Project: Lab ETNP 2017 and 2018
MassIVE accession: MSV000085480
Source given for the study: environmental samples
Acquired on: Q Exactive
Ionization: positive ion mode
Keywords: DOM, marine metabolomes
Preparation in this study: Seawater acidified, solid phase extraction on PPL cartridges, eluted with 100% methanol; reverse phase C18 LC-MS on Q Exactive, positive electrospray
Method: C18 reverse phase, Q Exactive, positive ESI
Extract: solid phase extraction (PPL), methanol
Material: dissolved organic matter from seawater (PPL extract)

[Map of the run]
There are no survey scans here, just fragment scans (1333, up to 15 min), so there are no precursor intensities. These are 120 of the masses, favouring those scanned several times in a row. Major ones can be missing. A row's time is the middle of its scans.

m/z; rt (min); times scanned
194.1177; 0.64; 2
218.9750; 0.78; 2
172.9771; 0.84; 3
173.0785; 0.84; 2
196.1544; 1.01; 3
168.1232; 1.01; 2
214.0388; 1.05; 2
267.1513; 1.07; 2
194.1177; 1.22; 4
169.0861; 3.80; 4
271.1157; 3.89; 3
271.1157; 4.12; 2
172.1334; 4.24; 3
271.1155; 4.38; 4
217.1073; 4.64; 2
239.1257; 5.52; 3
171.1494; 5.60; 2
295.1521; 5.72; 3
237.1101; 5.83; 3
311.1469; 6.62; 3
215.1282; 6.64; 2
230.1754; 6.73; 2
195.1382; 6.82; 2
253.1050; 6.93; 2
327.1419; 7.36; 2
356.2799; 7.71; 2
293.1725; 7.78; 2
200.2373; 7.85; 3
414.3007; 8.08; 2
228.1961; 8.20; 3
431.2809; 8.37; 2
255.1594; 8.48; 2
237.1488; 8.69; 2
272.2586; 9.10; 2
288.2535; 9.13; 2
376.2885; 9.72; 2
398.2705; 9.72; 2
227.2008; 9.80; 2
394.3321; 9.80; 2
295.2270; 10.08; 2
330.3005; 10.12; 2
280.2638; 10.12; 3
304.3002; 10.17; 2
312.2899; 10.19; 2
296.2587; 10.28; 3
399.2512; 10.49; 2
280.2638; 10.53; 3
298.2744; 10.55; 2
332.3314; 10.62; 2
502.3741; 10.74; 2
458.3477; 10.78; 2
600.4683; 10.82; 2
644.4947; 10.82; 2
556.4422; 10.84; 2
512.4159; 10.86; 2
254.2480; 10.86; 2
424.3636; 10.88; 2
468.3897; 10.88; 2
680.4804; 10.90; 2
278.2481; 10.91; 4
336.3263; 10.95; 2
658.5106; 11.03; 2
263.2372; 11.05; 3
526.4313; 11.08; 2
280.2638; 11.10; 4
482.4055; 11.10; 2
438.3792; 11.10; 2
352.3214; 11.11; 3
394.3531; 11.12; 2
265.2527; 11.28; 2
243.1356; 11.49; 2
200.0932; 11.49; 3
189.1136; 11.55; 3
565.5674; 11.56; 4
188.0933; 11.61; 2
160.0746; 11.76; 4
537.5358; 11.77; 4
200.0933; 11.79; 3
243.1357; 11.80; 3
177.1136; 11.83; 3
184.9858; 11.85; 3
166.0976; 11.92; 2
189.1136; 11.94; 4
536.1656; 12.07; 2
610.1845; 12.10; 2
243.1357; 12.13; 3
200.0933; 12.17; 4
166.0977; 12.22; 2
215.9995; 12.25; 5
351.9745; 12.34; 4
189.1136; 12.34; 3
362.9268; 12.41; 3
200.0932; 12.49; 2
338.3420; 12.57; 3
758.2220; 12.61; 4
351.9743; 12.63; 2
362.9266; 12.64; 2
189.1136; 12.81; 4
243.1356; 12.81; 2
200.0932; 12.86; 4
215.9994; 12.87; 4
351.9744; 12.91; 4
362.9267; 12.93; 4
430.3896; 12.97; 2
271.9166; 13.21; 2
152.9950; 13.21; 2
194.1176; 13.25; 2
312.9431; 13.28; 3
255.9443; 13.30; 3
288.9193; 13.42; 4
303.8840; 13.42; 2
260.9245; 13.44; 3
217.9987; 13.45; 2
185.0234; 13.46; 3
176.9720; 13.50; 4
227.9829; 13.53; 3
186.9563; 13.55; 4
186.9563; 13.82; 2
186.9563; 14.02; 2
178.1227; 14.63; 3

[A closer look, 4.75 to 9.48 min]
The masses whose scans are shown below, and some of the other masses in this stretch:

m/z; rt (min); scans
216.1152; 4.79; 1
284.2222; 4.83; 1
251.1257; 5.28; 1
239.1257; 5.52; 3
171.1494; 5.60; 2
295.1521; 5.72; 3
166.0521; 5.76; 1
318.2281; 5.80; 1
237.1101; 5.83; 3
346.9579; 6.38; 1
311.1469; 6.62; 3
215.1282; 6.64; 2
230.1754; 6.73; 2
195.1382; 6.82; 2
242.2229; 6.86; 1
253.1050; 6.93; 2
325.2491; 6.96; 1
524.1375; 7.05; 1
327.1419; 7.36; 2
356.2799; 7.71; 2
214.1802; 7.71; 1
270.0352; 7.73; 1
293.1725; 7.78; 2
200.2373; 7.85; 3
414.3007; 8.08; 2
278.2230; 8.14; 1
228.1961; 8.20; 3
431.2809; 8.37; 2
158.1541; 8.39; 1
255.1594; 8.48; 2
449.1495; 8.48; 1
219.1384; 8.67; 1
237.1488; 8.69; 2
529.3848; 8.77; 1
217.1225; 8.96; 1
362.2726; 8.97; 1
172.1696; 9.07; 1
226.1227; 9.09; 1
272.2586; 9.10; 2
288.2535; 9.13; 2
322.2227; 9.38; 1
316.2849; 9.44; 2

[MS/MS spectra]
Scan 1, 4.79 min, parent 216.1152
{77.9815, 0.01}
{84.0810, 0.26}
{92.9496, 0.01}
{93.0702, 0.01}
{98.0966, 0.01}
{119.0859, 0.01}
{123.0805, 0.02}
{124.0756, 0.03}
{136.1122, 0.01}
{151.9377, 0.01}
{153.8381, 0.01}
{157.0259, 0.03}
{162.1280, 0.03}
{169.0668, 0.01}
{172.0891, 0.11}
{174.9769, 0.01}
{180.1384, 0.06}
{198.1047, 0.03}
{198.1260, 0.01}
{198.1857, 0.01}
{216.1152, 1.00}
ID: Tentative composition C11H19ClNO+. Confidence 0.81.
Fragment ions:
  84.0810 C5H10N+ (C6H9ClO lost)
  123.0805 C8H11O+ (C3H8ClN lost)
  124.0756 C7H10NO+ (C4H9Cl lost)
  136.1122 C9H14N+ (C2H5ClO lost)
  162.1280 C11H16N+
  172.0891 C9H15ClN+ (C2H4O lost)
  180.1384 C11H18NO+ (HCl lost)
  198.1047 C11H17ClN+ (H2O lost)
  216.1152 C11H19ClNO+ precursor

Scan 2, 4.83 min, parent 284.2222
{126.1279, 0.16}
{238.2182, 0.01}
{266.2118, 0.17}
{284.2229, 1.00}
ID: Ion C16H30NO3+, likely [M+H]+ of C16H29NO3; structure open. Confidence 0.89.
Fragment ions:
  126.1279 C8H16N+ (C8H14O3 lost)
  266.2118 C16H28NO2+ (H2O lost)
  284.2229 C16H30NO3+ precursor

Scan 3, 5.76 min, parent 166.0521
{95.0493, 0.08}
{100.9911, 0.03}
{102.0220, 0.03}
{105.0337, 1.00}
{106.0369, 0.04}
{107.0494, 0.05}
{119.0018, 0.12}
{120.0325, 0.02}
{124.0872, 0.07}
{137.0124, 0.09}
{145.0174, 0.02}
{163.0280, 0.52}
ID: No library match. No formula scored well.

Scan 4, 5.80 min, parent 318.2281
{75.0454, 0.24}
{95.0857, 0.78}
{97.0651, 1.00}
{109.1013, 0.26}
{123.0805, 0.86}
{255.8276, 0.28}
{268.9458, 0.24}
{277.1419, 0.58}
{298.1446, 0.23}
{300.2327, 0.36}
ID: The ion is C16H32NO5+. Confidence 0.96. Likely class: Carboxylic acids and derivatives. A better scan would help confirm this.
Fragment ions:
  95.0857 C7H11+
  97.0651 C6H9O+
  109.1013 C8H13+
  123.0805 C8H11O+

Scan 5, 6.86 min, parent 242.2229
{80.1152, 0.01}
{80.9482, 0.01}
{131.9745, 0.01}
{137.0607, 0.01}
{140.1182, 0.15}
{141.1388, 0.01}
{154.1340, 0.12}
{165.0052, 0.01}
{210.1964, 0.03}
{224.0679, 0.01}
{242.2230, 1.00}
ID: Ion C13H28N3O+, likely [M+H]+ of C13H27N3O; structure open. Confidence 0.85.
Fragment ions:
  140.1182 C7H14N3+ (C6H14O lost)
  141.1388 C8H17N2+ (C5H11NO lost)
  154.1340 C8H16N3+ (C5H12O lost)
  210.1964 C12H24N3+ (CH4O lost)
  242.2230 C13H28N3O+ precursor

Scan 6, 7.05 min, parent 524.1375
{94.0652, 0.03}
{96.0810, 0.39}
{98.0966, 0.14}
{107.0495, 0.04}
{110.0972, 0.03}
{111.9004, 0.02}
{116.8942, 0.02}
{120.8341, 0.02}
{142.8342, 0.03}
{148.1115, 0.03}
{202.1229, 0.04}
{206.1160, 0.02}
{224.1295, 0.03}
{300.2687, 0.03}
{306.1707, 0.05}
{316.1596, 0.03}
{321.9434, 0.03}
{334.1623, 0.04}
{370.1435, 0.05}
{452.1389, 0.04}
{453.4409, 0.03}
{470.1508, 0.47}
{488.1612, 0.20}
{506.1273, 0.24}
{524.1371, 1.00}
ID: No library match. No formula scored well. Precursor loses H2O to 506.1273, HCl to 488.1612. By mass alone: 107.0495 C7H7O+, 98.0966 C6H12N+, 96.0810 C6H10N+, 94.0652 C6H8N+.

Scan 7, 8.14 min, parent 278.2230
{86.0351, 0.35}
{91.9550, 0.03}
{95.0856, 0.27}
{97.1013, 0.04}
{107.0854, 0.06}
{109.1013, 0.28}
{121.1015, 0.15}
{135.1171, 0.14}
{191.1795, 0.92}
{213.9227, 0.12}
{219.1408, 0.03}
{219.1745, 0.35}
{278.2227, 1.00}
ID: Tentative composition C16H28N3O+. Confidence 0.68.
Fragment ions:
  95.0856 C7H11+ (C9H17N3O lost)
  97.1013 C7H13+ (C9H15N3O lost)
  107.0854 C8H11+ (C8H17N3O lost)
  109.1013 C8H13+ (C8H15N3O lost)
  121.1015 C9H13+ (C7H15N3O lost)
  135.1171 C10H15+ (C6H13N3O lost)
  191.1795 C14H23+ (C2H5N3O lost)
  219.1745 C15H23O+ (CH5N3 lost)
  278.2227 C16H28N3O+ precursor

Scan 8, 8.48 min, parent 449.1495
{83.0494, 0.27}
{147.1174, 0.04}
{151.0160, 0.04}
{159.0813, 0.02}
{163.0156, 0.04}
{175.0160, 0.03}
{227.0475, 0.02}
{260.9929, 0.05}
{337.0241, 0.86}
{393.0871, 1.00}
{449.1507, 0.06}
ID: Tentatively CC(C)(C)c1ccc(OP2(=O)OCC3(COP(=O)(O)OC3)CO2)c(C(C)(C)C)c1 (C19H30O8P2, [M+H]+). Confidence 0.51.
Fragment ions:
  83.0494 C5H7O+
  147.1174 C11H15+
  163.0156 C5H8O4P+
  260.9929 C5H11O8P2+ (C14H20 lost)
  337.0241 C11H15O8P2+ (C8H16 lost)
  393.0871 C15H23O8P2+ (C4H8 lost)
  449.1507 C19H31O8P2+ precursor
Structure candidates for C19H30O8P2 [M+H]+, most likely first:
  CC(C)(C)c1ccc(OP2(=O)OCC3(COP(=O)(O)OC3)CO2)c(C(C)(C)C)c1: 0.51
  other: 0.49

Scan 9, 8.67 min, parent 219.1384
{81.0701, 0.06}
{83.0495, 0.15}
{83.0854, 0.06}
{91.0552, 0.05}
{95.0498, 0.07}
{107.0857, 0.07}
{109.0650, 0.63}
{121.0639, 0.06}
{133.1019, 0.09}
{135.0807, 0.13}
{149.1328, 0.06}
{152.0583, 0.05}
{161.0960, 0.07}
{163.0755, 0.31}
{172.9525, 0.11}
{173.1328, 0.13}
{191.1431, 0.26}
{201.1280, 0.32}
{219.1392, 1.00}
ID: The ion is C14H19O2+. Confidence 1.00.
Fragment ions:
  81.0701 C6H9+ (C8H10O2 lost)
  83.0495 C5H7O+ (C9H12O lost)
  83.0854 C6H11+ (C8H8O2 lost)
  91.0552 C7H7+ (C7H12O2 lost)
  95.0498 C6H7O+ (C8H12O lost)
  107.0857 C8H11+ (C6H8O2 lost)
  109.0650 C7H9O+ (C7H10O lost)
  133.1019 C10H13+ (C4H6O2 lost)
  135.0807 C9H11O+ (C5H8O lost)
  149.1328 C11H17+ (C3H2O2 lost)
  161.0960 C11H13O+ (C3H6O lost)
  163.0755 C10H11O2+ (C4H8 lost)
  173.1328 C13H17+ (CH2O2 lost)
  191.1431 C13H19O+ (CO lost)
  201.1280 C14H17O+ (H2O lost)
  219.1392 C14H19O2+ precursor

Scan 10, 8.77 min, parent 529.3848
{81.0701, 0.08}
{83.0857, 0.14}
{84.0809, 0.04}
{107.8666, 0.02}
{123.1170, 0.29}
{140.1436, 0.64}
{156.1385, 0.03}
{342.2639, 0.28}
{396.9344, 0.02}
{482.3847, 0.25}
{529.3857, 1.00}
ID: Tentative composition C28H53N2O7+. Confidence 0.58.
Fragment ions:
  81.0701 C6H9+
  83.0857 C6H11+
  84.0809 C5H10N+
  123.1170 C9H15+
  140.1436 C9H18N+
  156.1385 C9H18NO+
  342.2639 C19H36NO4+ (C9H17NO3 lost)
  529.3857 C28H53N2O7+ precursor

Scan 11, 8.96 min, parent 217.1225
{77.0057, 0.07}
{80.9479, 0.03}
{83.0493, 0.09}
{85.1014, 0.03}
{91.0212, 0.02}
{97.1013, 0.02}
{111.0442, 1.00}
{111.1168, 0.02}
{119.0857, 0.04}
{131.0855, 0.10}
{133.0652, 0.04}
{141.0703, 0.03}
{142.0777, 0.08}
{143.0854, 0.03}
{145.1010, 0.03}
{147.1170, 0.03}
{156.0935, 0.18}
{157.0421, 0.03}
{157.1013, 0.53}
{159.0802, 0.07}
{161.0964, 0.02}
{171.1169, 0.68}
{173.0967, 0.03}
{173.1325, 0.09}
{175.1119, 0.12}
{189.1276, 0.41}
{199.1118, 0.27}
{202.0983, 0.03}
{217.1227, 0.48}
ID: The ion is C14H17O2+. Confidence 1.00.
Fragment ions:
  83.0493 C5H7O+ (C9H10O lost)
  111.0442 C6H7O2+ (C8H10 lost)
  131.0855 C10H11+ (C4H6O2 lost)
  133.0652 C9H9O+ (C5H8O lost)
  156.0935 C12H12+•
  157.1013 C12H13+ (C2H4O2 lost)
  159.0802 C11H11O+ (C3H6O lost)
  171.1169 C13H15+ (CH2O2 lost)
  173.1325 C13H17+ (CO2 lost)
  175.1119 C12H15O+ (C2H2O lost)
  189.1276 C13H17O+ (CO lost)
  199.1118 C14H15O+ (H2O lost)
  217.1227 C14H17O2+ precursor

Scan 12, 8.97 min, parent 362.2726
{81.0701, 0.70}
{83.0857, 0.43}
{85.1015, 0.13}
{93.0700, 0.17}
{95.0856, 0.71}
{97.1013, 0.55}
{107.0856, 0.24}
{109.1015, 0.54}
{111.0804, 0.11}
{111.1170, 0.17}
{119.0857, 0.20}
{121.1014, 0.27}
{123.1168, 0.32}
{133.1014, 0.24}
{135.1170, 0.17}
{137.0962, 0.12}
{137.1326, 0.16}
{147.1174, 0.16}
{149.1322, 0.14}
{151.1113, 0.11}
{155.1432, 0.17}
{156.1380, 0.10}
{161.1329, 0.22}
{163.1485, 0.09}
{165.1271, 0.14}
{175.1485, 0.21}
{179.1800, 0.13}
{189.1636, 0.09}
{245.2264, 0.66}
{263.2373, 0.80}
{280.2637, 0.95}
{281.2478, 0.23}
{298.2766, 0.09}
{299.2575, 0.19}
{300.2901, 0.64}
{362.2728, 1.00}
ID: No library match. Tentative formulas, best first: C19H40NO3S+ 0.69. If right, neutral C19H39NO3S, [M+H]+. Assuming C19H40NO3S+: assigned product ions: 300.2901 C18H38NO2+, 299.2575 C18H35O3+, 281.2478 C18H33O2+, 280.2637 C18H34NO+, 263.2373 C18H31O+, 245.2264 C18H29+, 189.1636 C14H21+, 179.1800 C13H23+, 175.1485 C13H19+, 165.1271 C11H17O+, 163.1485 C12H19+, 161.1329 C12H17+, 156.1380 C9H18NO+, 155.1432 C10H19O+, 151.1113 C10H15O+, 149.1322 C11H17+, 147.1174 C11H15+, 137.1326 C10H17+, 137.0962 C9H13O+, 135.1170 C10H15+, 133.1014 C10H13+, 123.1168 C9H15+, 121.1014 C9H13+, 119.0857 C9H11+, 111.1170 C8H15+, 111.0804 C7H11O+, 109.1015 C8H13+, 107.0856 C8H11+, 97.1013 C7H13+, 95.0856 C7H11+, 93.0700 C7H9+, 85.1015 C6H13+, 83.0857 C6H11+, 81.0701 C6H9+.

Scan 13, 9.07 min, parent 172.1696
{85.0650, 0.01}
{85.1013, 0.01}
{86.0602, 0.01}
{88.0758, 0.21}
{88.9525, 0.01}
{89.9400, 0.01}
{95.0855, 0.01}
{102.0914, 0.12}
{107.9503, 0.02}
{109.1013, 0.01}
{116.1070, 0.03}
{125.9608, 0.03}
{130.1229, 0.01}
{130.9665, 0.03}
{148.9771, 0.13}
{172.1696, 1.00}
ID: Ion C10H22NO+, likely [M+H]+ of C10H21NO; structure open. Confidence 0.99.
Fragment ions:
  85.1013 C6H13+ (C4H9NO lost)
  88.0758 C4H10NO+ (C6H12 lost)
  95.0855 C7H11+
  102.0914 C5H12NO+ (C5H10 lost)
  109.1013 C8H13+
  116.1070 C6H14NO+ (C4H8 lost)
  172.1696 C10H22NO+ precursor
Structure candidates for C10H21NO [M+H]+, most likely first:
  Decanamide, CCCCCCCCCC(N)=O: 0.12
  N,N-Dimethyloctanamide, CCCCCCCC(=O)N(C)C: 0.07
  other: 0.81

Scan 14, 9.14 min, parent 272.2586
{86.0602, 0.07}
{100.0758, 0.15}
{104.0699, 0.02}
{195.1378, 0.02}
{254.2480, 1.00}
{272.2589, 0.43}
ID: Ion C16H34NO2+, likely [M+H]+ of C16H33NO2; structure open. Confidence 0.81.
Fragment ions:
  86.0602 C4H8NO+ (C12H26O lost)
  100.0758 C5H10NO+ (C11H24O lost)
  254.2480 C16H32NO+ (H2O lost)
  272.2589 C16H34NO2+ precursor
Structure candidates for C16H33NO2 [M+H]+, most likely first:
  CCCCCCCCCCCCN1CCOC(O)C1 (in silico): 0.11
  other: 0.89

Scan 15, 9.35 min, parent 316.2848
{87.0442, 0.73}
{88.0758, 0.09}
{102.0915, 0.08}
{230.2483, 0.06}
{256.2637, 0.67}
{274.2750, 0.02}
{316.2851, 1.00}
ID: The ion is C18H38NO3+. Confidence 1.00.
Fragment ions:
  87.0442 C4H7O2+
  88.0758 C4H10NO+
  102.0915 C5H12NO+
  230.2483 C14H32NO+ (C4H6O2 lost)
  256.2637 C16H34NO+ (C2H4O2 lost)
  316.2851 C18H38NO3+ precursor

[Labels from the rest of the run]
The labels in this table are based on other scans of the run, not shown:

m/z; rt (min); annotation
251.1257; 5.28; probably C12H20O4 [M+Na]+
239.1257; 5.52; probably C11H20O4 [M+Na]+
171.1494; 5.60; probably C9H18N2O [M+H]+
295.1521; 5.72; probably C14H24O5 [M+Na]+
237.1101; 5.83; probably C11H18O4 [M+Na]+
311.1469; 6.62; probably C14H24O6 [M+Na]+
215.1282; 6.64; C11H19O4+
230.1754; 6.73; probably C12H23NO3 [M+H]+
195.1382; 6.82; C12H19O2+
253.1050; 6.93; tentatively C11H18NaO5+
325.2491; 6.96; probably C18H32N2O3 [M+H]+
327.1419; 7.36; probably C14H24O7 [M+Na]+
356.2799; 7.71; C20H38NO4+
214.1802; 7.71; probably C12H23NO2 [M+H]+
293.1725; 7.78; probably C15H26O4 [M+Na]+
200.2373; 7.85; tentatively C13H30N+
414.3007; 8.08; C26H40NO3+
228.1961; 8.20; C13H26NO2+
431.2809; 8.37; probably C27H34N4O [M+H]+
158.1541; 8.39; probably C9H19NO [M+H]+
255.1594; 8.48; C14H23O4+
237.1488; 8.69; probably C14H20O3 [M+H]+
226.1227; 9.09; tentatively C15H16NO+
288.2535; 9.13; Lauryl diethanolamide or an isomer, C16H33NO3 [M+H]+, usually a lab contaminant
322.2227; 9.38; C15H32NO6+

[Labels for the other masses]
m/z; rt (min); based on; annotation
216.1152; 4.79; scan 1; tentatively C11H19ClNO+
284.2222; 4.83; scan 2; probably C16H29NO3 [M+H]+
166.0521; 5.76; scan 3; unknown
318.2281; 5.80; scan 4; probably C16H32NO5+
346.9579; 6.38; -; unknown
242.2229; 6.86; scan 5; probably C13H27N3O [M+H]+
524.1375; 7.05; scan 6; unknown
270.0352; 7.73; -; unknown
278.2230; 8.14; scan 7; tentatively C16H28N3O+
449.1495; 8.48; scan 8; tentatively CC(C)(C)c1ccc(OP2(=O)OCC3(COP(=O)(O)OC3)CO2)c(C(C)(C)C)c1, C19H30O8P2 [M+H]+, usually a lab contaminant
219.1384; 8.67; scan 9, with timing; probably [M+H-H2O]+ of the molecule that gives 237.1488 (C14H20O3)
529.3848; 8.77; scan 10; tentatively C28H53N2O7+
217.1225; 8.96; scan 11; C14H17O2+
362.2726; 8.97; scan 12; unknown
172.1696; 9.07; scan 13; probably C10H21NO [M+H]+
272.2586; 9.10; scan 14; probably C16H33NO2 [M+H]+
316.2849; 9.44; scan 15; C18H38NO3+

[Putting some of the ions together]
- At 8.69 min, 2 masses probably come from one molecule, C14H20O3: 237.1488 [M+H]+ and 219.1384 [M+H-H2O]+.